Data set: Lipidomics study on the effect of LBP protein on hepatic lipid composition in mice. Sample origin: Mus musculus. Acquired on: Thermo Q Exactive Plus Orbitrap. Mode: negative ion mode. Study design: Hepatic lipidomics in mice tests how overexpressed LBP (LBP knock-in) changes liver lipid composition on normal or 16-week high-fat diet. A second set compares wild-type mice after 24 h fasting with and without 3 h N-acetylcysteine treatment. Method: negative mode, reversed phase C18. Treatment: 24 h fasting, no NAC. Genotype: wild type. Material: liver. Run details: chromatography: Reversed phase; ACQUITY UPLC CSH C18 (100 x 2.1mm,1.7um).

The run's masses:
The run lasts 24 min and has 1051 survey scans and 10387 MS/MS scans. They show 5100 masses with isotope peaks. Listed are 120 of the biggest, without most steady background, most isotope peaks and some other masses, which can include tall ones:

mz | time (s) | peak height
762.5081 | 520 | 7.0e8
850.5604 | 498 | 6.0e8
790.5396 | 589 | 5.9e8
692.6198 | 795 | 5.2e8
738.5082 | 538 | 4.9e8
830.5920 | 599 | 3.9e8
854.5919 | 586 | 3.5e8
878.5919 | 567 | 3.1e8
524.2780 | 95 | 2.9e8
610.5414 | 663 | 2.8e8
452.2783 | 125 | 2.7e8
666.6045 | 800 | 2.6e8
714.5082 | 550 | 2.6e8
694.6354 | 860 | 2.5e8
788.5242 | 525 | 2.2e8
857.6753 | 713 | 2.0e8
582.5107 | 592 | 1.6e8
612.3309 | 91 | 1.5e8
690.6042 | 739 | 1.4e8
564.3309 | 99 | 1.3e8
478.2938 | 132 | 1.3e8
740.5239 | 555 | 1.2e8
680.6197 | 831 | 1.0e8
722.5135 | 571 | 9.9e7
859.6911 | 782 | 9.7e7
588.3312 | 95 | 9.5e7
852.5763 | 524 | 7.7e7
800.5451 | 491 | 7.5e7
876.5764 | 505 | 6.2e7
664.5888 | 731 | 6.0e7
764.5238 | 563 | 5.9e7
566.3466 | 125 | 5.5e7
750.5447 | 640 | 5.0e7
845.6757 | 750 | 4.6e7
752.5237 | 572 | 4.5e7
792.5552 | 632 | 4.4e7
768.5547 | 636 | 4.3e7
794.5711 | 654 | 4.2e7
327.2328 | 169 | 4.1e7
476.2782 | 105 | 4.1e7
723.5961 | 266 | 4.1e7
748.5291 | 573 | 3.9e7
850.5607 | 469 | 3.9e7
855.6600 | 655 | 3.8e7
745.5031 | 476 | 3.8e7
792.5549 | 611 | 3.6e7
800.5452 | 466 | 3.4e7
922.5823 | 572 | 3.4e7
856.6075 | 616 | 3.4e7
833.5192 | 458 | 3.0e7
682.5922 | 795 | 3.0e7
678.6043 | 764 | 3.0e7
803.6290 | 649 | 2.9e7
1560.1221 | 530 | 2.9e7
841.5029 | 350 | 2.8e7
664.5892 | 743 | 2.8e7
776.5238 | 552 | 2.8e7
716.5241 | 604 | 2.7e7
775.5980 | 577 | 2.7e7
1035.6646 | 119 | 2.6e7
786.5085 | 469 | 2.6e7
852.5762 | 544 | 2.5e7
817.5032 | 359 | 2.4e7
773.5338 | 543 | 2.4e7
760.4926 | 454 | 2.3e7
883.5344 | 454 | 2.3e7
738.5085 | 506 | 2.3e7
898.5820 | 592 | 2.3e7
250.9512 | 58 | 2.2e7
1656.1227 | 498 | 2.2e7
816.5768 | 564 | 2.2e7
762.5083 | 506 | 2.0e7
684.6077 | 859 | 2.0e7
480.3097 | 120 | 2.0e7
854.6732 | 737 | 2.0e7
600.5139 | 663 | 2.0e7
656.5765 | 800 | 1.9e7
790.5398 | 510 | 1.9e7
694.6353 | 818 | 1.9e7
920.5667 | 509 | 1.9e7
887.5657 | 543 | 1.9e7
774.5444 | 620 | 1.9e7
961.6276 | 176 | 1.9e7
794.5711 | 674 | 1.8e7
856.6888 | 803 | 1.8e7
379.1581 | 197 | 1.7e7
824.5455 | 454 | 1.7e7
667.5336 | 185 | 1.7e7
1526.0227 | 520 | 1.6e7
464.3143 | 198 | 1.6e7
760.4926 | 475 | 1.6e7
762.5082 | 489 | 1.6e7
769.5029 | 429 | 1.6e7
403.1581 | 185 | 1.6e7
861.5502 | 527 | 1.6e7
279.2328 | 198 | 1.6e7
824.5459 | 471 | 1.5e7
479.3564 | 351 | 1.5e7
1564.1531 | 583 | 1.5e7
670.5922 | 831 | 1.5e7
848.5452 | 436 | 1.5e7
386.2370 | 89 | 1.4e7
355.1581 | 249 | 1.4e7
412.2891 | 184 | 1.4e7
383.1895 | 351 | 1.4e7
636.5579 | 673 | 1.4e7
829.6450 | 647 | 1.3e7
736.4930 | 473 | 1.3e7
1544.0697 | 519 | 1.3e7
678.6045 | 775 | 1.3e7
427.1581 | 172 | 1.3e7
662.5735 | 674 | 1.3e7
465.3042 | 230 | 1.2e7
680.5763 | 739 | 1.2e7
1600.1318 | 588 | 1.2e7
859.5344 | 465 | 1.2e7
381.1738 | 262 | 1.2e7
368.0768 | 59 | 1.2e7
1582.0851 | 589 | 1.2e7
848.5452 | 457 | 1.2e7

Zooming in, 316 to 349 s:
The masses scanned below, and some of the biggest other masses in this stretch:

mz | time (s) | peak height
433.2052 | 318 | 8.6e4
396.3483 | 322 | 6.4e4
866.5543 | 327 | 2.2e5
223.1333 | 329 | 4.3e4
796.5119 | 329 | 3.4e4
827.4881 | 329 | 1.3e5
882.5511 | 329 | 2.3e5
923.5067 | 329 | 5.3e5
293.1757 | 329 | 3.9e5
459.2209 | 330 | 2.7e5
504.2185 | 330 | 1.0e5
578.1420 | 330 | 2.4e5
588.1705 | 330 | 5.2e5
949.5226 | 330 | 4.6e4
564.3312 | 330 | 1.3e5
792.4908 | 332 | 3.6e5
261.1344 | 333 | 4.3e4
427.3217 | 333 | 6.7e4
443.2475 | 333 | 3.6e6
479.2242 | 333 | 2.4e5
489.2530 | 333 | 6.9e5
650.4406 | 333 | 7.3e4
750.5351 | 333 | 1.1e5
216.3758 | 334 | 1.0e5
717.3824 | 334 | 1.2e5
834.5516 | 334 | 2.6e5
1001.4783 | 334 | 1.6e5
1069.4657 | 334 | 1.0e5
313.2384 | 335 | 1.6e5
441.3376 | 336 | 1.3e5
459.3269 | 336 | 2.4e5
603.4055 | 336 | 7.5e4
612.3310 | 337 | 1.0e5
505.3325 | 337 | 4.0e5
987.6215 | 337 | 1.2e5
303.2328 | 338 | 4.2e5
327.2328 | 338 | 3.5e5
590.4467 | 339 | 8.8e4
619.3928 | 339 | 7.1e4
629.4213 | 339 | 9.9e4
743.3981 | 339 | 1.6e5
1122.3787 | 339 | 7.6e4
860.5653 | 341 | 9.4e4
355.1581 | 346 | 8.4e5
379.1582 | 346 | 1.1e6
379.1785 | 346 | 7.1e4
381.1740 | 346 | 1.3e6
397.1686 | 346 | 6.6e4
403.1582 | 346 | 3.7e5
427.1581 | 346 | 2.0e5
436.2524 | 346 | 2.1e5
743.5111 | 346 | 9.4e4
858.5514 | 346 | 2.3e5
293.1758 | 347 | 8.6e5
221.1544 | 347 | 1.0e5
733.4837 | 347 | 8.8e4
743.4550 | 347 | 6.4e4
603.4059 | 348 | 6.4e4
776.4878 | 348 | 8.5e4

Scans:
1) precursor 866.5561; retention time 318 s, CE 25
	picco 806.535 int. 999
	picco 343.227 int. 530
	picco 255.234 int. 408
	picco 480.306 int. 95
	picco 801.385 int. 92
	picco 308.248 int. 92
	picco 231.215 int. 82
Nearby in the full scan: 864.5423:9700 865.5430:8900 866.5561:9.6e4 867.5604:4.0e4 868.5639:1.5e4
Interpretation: Lipid PC 38:6;O (C46H80NO9P, [M+HCOO]-); chains and positions are not fixed. Estimated probability 0.95.
Fragment ions:
255.234 C16H31O2-
343.227 C22H31O3-
806.535 C45H77NO9P- (C2H4O2 lost)

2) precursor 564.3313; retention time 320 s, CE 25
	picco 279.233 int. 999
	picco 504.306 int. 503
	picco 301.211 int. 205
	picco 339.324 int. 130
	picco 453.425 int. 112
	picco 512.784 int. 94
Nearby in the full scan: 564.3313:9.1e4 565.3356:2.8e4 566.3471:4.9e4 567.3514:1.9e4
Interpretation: Level 3: LPC 18:2 | C26H50NO7P | [M+HCOO]-. Double-bond position and branching are not determined.
Fragment ions:
279.233 C18H31O2-

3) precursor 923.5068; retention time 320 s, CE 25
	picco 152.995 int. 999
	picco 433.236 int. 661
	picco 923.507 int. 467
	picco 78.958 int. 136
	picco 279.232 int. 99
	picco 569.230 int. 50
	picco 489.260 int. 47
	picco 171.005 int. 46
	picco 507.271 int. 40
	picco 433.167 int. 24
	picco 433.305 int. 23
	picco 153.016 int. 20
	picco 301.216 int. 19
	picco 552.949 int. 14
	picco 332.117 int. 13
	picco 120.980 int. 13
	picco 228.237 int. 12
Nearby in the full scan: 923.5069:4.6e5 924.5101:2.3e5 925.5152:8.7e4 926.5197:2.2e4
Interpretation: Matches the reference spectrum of *OCC(O)COP(=O)(O)OCC(O)COP(=O)(O)OCC(O)CO* with * = 2 chains, 36:4 in total: C45H82O15P2, ion [M-H]-. Only the total of carbons and double bonds is known.
Fragment ions:
152.995 C3H6O5P-
171.005 C3H8O6P-
279.232 C18H31O2-
433.236 C21H38O7P-
507.271 C24H44O9P-
923.507 C45H81O15P2- precursor

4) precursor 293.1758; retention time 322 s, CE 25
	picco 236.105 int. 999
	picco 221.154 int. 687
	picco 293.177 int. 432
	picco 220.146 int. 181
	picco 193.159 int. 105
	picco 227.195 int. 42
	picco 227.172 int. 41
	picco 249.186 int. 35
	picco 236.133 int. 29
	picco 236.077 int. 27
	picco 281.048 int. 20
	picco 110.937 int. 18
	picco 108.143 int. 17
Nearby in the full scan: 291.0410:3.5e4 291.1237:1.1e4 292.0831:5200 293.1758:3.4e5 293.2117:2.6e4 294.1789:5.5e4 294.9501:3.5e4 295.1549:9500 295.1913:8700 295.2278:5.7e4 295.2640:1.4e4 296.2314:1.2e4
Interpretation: Composition C17H25O4-; not identified further. Estimated probability 1.00.
Fragment ions:
193.159 C13H21O-
220.146 C14H20O2-•
221.154 C14H21O2- (C3H4O2 lost)
236.105 C13H16O4-•
293.177 C17H25O4- precursor

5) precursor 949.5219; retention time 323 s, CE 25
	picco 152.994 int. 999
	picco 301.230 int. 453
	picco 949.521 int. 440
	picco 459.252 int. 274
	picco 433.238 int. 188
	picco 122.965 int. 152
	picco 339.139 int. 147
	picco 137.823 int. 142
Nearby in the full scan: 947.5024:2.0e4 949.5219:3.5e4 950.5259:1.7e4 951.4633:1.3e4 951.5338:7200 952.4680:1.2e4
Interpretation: Ion C47H83O15P2-, likely [M-H]- of C47H84O15P2; structure open.

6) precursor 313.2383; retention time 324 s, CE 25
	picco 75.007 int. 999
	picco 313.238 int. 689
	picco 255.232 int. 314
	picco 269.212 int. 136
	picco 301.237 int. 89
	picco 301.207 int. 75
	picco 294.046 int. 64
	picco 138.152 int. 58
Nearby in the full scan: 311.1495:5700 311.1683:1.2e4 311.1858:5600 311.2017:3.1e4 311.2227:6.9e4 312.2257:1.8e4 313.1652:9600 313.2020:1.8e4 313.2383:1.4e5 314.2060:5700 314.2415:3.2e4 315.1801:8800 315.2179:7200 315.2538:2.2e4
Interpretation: Ion C18H33O4-, likely [M-H]- of C18H34O4; structure open.

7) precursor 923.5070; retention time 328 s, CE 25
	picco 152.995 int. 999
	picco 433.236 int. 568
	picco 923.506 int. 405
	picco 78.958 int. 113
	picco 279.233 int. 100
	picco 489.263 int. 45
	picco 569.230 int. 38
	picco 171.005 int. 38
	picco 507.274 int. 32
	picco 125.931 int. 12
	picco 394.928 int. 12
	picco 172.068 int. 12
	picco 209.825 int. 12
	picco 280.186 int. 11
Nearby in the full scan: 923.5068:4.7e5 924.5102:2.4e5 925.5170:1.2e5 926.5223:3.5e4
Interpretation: C45H82O15P2, seen as [M-H]-: *OCC(O)COP(=O)(O)OCC(O)COP(=O)(O)OCC(O)CO* with * = 2 chains, 36:4 in total. Sum composition; the individual chains are not resolved.
Fragment ions:
152.995 C3H6O5P-
279.233 C18H31O2-
433.236 C21H38O7P-
507.274 C31H39O6-
923.506 C45H81O15P2- precursor

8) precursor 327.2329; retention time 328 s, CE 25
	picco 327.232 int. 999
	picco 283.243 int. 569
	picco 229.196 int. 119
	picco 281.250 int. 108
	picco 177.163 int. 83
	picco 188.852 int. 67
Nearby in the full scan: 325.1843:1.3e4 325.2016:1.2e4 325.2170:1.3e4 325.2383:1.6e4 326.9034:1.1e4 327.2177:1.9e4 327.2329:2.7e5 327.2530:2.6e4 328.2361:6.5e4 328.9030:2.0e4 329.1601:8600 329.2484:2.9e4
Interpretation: Composition C22H31O2-; not identified further. May be an in-source fragment. Estimated probability 0.99.
Fragment ions:
229.196 C17H25- (C5H6O2 lost)
283.243 C21H31- (CO2 lost)
327.232 C22H31O2- precursor

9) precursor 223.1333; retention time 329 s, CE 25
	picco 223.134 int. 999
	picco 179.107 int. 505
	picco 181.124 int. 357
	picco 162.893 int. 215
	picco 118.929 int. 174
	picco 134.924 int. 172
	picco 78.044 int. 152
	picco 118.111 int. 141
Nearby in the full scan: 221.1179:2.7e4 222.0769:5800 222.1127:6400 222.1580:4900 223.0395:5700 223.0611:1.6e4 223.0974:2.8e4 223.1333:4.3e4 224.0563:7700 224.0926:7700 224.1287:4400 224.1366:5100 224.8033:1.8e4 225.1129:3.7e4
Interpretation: Tentative composition C13H19O3-. Estimated probability 0.88. The spectrum may be mixed.
Fragment ions:
179.107 C11H15O2- (C2H4O lost)
181.124 C11H17O2- (C2H2O lost)
223.134 C13H19O3- precursor

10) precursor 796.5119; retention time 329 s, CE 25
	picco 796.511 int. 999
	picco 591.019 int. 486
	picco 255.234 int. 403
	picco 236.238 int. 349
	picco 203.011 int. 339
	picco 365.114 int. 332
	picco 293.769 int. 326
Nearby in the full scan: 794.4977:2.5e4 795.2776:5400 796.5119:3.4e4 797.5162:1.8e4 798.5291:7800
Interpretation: Tentative composition C43H75NO10P-. A better scan would help confirm this.

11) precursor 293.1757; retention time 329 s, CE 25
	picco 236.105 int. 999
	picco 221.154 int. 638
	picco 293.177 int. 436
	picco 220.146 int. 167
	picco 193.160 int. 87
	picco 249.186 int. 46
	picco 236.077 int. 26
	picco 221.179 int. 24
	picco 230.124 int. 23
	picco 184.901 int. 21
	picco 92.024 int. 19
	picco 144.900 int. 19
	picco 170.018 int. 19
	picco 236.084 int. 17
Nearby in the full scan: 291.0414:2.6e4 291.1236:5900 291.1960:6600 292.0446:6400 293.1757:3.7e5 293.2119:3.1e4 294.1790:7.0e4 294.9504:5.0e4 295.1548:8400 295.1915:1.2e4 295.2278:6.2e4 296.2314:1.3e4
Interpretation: Composition C17H25O4-; not identified further. Estimated probability 1.00.
Fragment ions:
193.160 C13H21O-
220.146 C14H20O2-•
221.154 C14H21O2- (C3H4O2 lost)
236.105 C13H16O4-•
249.186 C16H25O2- (CO2 lost)
293.177 C17H25O4- precursor

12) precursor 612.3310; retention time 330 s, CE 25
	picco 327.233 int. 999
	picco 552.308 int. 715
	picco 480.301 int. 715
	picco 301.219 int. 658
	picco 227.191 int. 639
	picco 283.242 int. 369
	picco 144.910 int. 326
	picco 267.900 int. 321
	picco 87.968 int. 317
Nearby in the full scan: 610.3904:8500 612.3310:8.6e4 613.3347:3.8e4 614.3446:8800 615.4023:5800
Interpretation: Lipid: LPC 22:6 (C30H50NO7P, [M+HCOO]-).
Fragment ions:
283.242 C21H31-
327.233 C22H31O2-
480.301 C27H45O5P-•
552.308 C29H47NO7P- (C2H4O2 lost)

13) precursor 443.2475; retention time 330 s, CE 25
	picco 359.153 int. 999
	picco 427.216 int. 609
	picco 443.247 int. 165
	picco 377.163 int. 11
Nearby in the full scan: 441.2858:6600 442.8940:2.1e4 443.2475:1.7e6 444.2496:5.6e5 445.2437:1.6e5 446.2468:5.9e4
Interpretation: Tentative composition C23H39O6S-. This ion alone may not settle the call. Estimated probability 0.66.
Fragment ions:
359.153 C17H27O6S- (C6H12 lost)
427.216 C22H35O6S- (CH4 lost)
443.247 C23H39O6S- precursor

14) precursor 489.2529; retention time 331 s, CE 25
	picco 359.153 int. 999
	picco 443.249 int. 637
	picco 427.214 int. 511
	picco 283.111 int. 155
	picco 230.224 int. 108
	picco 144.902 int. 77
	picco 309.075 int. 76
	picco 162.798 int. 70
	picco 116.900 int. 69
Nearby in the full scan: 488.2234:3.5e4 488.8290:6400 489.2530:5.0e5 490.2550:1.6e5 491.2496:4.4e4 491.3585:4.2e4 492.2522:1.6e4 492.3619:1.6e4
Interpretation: Elutes with scan 13, and the two masses fit one molecule, C23H40O6S, as [M-H]- there and [M+HCOO]- here. The ion is then C24H41O8S-.
Fragment ions:
359.153 C17H27O6S-
427.214 C22H35O6S- (C2H6O2 lost)

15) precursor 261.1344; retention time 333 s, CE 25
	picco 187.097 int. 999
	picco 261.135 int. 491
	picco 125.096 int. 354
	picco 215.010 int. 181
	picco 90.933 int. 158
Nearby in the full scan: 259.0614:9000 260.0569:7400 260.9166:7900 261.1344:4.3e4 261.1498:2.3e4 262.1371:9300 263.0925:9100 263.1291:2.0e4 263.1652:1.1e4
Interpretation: Tentative composition C12H21O6-. Estimated probability 0.85.
Fragment ions:
125.096 C8H13O-
187.097 C9H15O4- (C3H6O2 lost)
261.135 C12H21O6- precursor

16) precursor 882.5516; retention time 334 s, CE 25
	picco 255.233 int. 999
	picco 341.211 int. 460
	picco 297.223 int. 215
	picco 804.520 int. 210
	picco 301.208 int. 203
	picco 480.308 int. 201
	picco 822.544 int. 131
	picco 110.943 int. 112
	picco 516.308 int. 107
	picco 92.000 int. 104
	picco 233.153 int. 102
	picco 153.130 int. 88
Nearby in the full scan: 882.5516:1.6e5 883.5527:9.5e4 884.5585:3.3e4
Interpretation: Probably PC 38:6;O2, C46H80NO10P, as [M+HCOO]-. Estimated probability 0.88.
Fragment ions:
255.233 C16H31O2-
297.223 C21H29O-
480.308 C23H47NO7P-
516.308 C26H47NO7P-

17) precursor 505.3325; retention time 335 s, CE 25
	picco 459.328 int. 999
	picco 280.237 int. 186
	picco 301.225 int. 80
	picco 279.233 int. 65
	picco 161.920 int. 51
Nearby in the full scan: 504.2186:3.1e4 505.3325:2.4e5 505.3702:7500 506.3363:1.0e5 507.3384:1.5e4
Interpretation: Composition C33H45O4-; not identified further. Estimated probability 0.98.
Fragment ions:
279.233 C18H31O2-
459.328 C32H43O2- (CH2O2 lost)

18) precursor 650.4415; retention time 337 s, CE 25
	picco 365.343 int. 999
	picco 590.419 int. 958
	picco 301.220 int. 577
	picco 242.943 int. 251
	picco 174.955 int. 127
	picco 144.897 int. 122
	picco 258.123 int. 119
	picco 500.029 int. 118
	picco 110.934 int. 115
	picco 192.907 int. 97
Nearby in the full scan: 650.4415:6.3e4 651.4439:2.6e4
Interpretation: LPC 24:1, C32H64NO7P, [M+HCOO]-; lysophosphatidylcholine by its class-specific fragments.
Fragment ions:
365.343 C24H45O2-
590.419 C31H61NO7P- (C2H4O2 lost)

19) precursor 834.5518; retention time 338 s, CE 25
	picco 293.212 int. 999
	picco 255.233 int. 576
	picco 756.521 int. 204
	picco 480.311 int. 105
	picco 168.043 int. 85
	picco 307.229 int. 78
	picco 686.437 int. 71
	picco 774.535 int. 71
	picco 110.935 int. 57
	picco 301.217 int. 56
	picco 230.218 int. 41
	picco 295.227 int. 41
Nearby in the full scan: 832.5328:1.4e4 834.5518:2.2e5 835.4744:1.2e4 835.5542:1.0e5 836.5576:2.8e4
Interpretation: Probably PC 34:2;O2, C42H80NO10P, as [M+HCOO]-. Estimated probability 0.90.
Fragment ions:
168.043 C4H11NO4P-
255.233 C16H31O2-
293.212 C18H29O3-
295.227 C18H31O3-
301.217 C20H29O2-
480.311 C23H47NO7P-

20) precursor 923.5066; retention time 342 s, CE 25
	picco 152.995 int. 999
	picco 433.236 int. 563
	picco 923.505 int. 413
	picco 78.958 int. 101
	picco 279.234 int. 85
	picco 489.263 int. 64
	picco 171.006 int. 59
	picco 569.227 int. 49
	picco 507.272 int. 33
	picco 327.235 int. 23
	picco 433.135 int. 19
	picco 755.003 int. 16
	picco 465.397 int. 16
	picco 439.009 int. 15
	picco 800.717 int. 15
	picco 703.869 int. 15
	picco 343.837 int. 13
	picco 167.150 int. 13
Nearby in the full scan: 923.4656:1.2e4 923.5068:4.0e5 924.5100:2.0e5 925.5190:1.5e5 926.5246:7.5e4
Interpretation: C45H82O15P2, seen as [M-H]-: *OCC(O)COP(=O)(O)OCC(O)COP(=O)(O)OCC(O)CO* with * = 2 chains, 36:4 in total. Sum composition; the individual chains are not resolved.
Fragment ions:
152.995 C3H6O5P-
171.006 C3H8O6P-
433.236 C21H38O7P-
507.272 C24H44O9P-
923.505 C45H81O15P2- precursor

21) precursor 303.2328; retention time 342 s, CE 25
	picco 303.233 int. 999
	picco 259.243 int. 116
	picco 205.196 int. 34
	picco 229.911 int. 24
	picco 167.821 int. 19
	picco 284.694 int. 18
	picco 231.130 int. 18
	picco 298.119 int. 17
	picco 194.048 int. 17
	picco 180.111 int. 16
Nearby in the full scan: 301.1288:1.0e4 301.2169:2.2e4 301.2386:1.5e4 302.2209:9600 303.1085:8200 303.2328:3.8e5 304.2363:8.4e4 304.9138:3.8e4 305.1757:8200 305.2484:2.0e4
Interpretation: Composition C20H31O2-; not identified further. May be an in-source fragment. Estimated probability 0.91.
Fragment ions:
205.196 C15H25- (C5H6O2 lost)
259.243 C19H31- (CO2 lost)
303.233 C20H31O2- precursor

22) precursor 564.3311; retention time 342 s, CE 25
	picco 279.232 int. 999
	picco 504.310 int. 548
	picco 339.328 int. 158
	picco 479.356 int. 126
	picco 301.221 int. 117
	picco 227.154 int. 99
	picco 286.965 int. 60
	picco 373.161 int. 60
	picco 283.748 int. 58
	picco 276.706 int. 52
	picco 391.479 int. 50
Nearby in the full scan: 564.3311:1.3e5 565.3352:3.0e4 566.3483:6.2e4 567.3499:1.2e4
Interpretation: Lipid: LPC 18:2 (C26H50NO7P, [M+HCOO]-).
Fragment ions:
279.232 C18H31O2-
504.310 C25H47NO7P- (C2H4O2 lost)

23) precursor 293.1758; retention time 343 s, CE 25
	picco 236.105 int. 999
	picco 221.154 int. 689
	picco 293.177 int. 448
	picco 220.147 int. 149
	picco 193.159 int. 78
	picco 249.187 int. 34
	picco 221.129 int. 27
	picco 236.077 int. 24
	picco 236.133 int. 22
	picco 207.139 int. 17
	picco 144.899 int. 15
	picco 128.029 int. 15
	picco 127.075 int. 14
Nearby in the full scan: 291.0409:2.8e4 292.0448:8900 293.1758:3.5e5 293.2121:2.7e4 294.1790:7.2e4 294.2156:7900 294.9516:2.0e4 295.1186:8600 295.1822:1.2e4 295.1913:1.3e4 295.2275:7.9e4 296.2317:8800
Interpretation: Composition C17H25O4-; not identified further. Estimated probability 1.00.
Fragment ions:
193.159 C13H21O-
220.147 C14H20O2-•
221.154 C14H21O2- (C3H4O2 lost)
236.105 C13H16O4-•
293.177 C17H25O4- precursor

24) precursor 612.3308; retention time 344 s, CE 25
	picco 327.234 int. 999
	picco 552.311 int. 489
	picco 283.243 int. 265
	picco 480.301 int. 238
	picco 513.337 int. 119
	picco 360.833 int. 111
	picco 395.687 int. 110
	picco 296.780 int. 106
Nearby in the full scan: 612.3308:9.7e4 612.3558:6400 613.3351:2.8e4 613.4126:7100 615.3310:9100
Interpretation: Level 3: LPC 22:6 | C30H50NO7P | [M+HCOO]-.
Fragment ions:
283.243 C21H31-
327.234 C22H31O2-
480.301 C27H45O5P-•

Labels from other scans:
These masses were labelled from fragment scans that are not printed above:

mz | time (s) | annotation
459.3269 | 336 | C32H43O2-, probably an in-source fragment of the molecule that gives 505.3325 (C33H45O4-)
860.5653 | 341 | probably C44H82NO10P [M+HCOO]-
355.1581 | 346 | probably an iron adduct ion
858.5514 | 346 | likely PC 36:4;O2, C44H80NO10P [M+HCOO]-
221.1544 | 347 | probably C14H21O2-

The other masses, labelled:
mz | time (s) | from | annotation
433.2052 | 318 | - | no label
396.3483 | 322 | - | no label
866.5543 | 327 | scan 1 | PC 38:6;O, C46H80NO9P [M+HCOO]-
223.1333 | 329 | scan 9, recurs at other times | tentatively C13H19O3- (the spectrum may be mixed) (perhaps background, or a peak's tail)
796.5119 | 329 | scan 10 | tentatively C43H75NO10P-
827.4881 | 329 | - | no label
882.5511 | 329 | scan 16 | likely PC 38:6;O2, C46H80NO10P [M+HCOO]-
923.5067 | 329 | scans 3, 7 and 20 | probably C45H82O15P2 [M-H]-
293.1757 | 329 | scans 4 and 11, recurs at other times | C17H25O4- (perhaps background, or a peak's tail)
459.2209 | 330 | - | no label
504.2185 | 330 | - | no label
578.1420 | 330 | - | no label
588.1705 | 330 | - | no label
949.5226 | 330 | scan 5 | probably C47H84O15P2 [M-H]-
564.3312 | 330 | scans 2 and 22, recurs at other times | LPC 18:2, C26H50NO7P [M+HCOO]- (perhaps background, or a peak's tail)
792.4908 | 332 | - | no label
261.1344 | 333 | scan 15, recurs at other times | tentatively C12H21O6- (perhaps background, or a peak's tail)
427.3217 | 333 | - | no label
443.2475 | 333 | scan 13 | tentatively C23H39O6S-, which with 489.2530 and 479.2242 fits [M-H]- of C23H40O6S
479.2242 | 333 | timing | probably [M+Cl]- of the molecule that gives 443.2475 (tentatively C23H40O6S)
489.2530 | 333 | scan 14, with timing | probably [M+HCOO]- of the molecule that gives 443.2475 (tentatively C23H40O6S)
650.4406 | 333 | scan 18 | LPC 24:1, C32H64NO7P [M+HCOO]-
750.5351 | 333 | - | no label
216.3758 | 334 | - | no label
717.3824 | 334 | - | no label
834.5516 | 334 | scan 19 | likely PC 34:2;O2, C42H80NO10P [M+HCOO]-
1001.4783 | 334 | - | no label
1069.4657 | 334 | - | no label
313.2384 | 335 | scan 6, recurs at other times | probably C18H34O4 [M-H]- (perhaps background, or a peak's tail)
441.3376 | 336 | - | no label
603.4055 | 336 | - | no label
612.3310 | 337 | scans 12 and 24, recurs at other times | LPC 22:6, C30H50NO7P [M+HCOO]- (perhaps background, or a peak's tail)
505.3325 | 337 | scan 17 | C33H45O4-
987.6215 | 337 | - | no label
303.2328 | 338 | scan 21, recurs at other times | C20H31O2- (perhaps background, or a peak's tail)
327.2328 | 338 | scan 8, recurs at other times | C22H31O2- (perhaps background, or a peak's tail)
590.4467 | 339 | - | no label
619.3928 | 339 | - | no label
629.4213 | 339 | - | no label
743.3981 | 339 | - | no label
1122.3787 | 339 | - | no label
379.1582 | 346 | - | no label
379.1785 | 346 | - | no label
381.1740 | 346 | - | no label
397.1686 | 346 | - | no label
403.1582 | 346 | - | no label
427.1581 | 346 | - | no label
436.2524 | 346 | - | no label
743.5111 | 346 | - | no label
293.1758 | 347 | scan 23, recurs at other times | C17H25O4- (perhaps background, or a peak's tail)
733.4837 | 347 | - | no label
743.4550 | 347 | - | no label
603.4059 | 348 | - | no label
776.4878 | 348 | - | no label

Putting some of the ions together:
- At 333 s, 3 masses probably come from one molecule, C23H40O6S: 443.2475 [M-H]-, 489.2530 [M+HCOO]- and 479.2242 [M+Cl]-.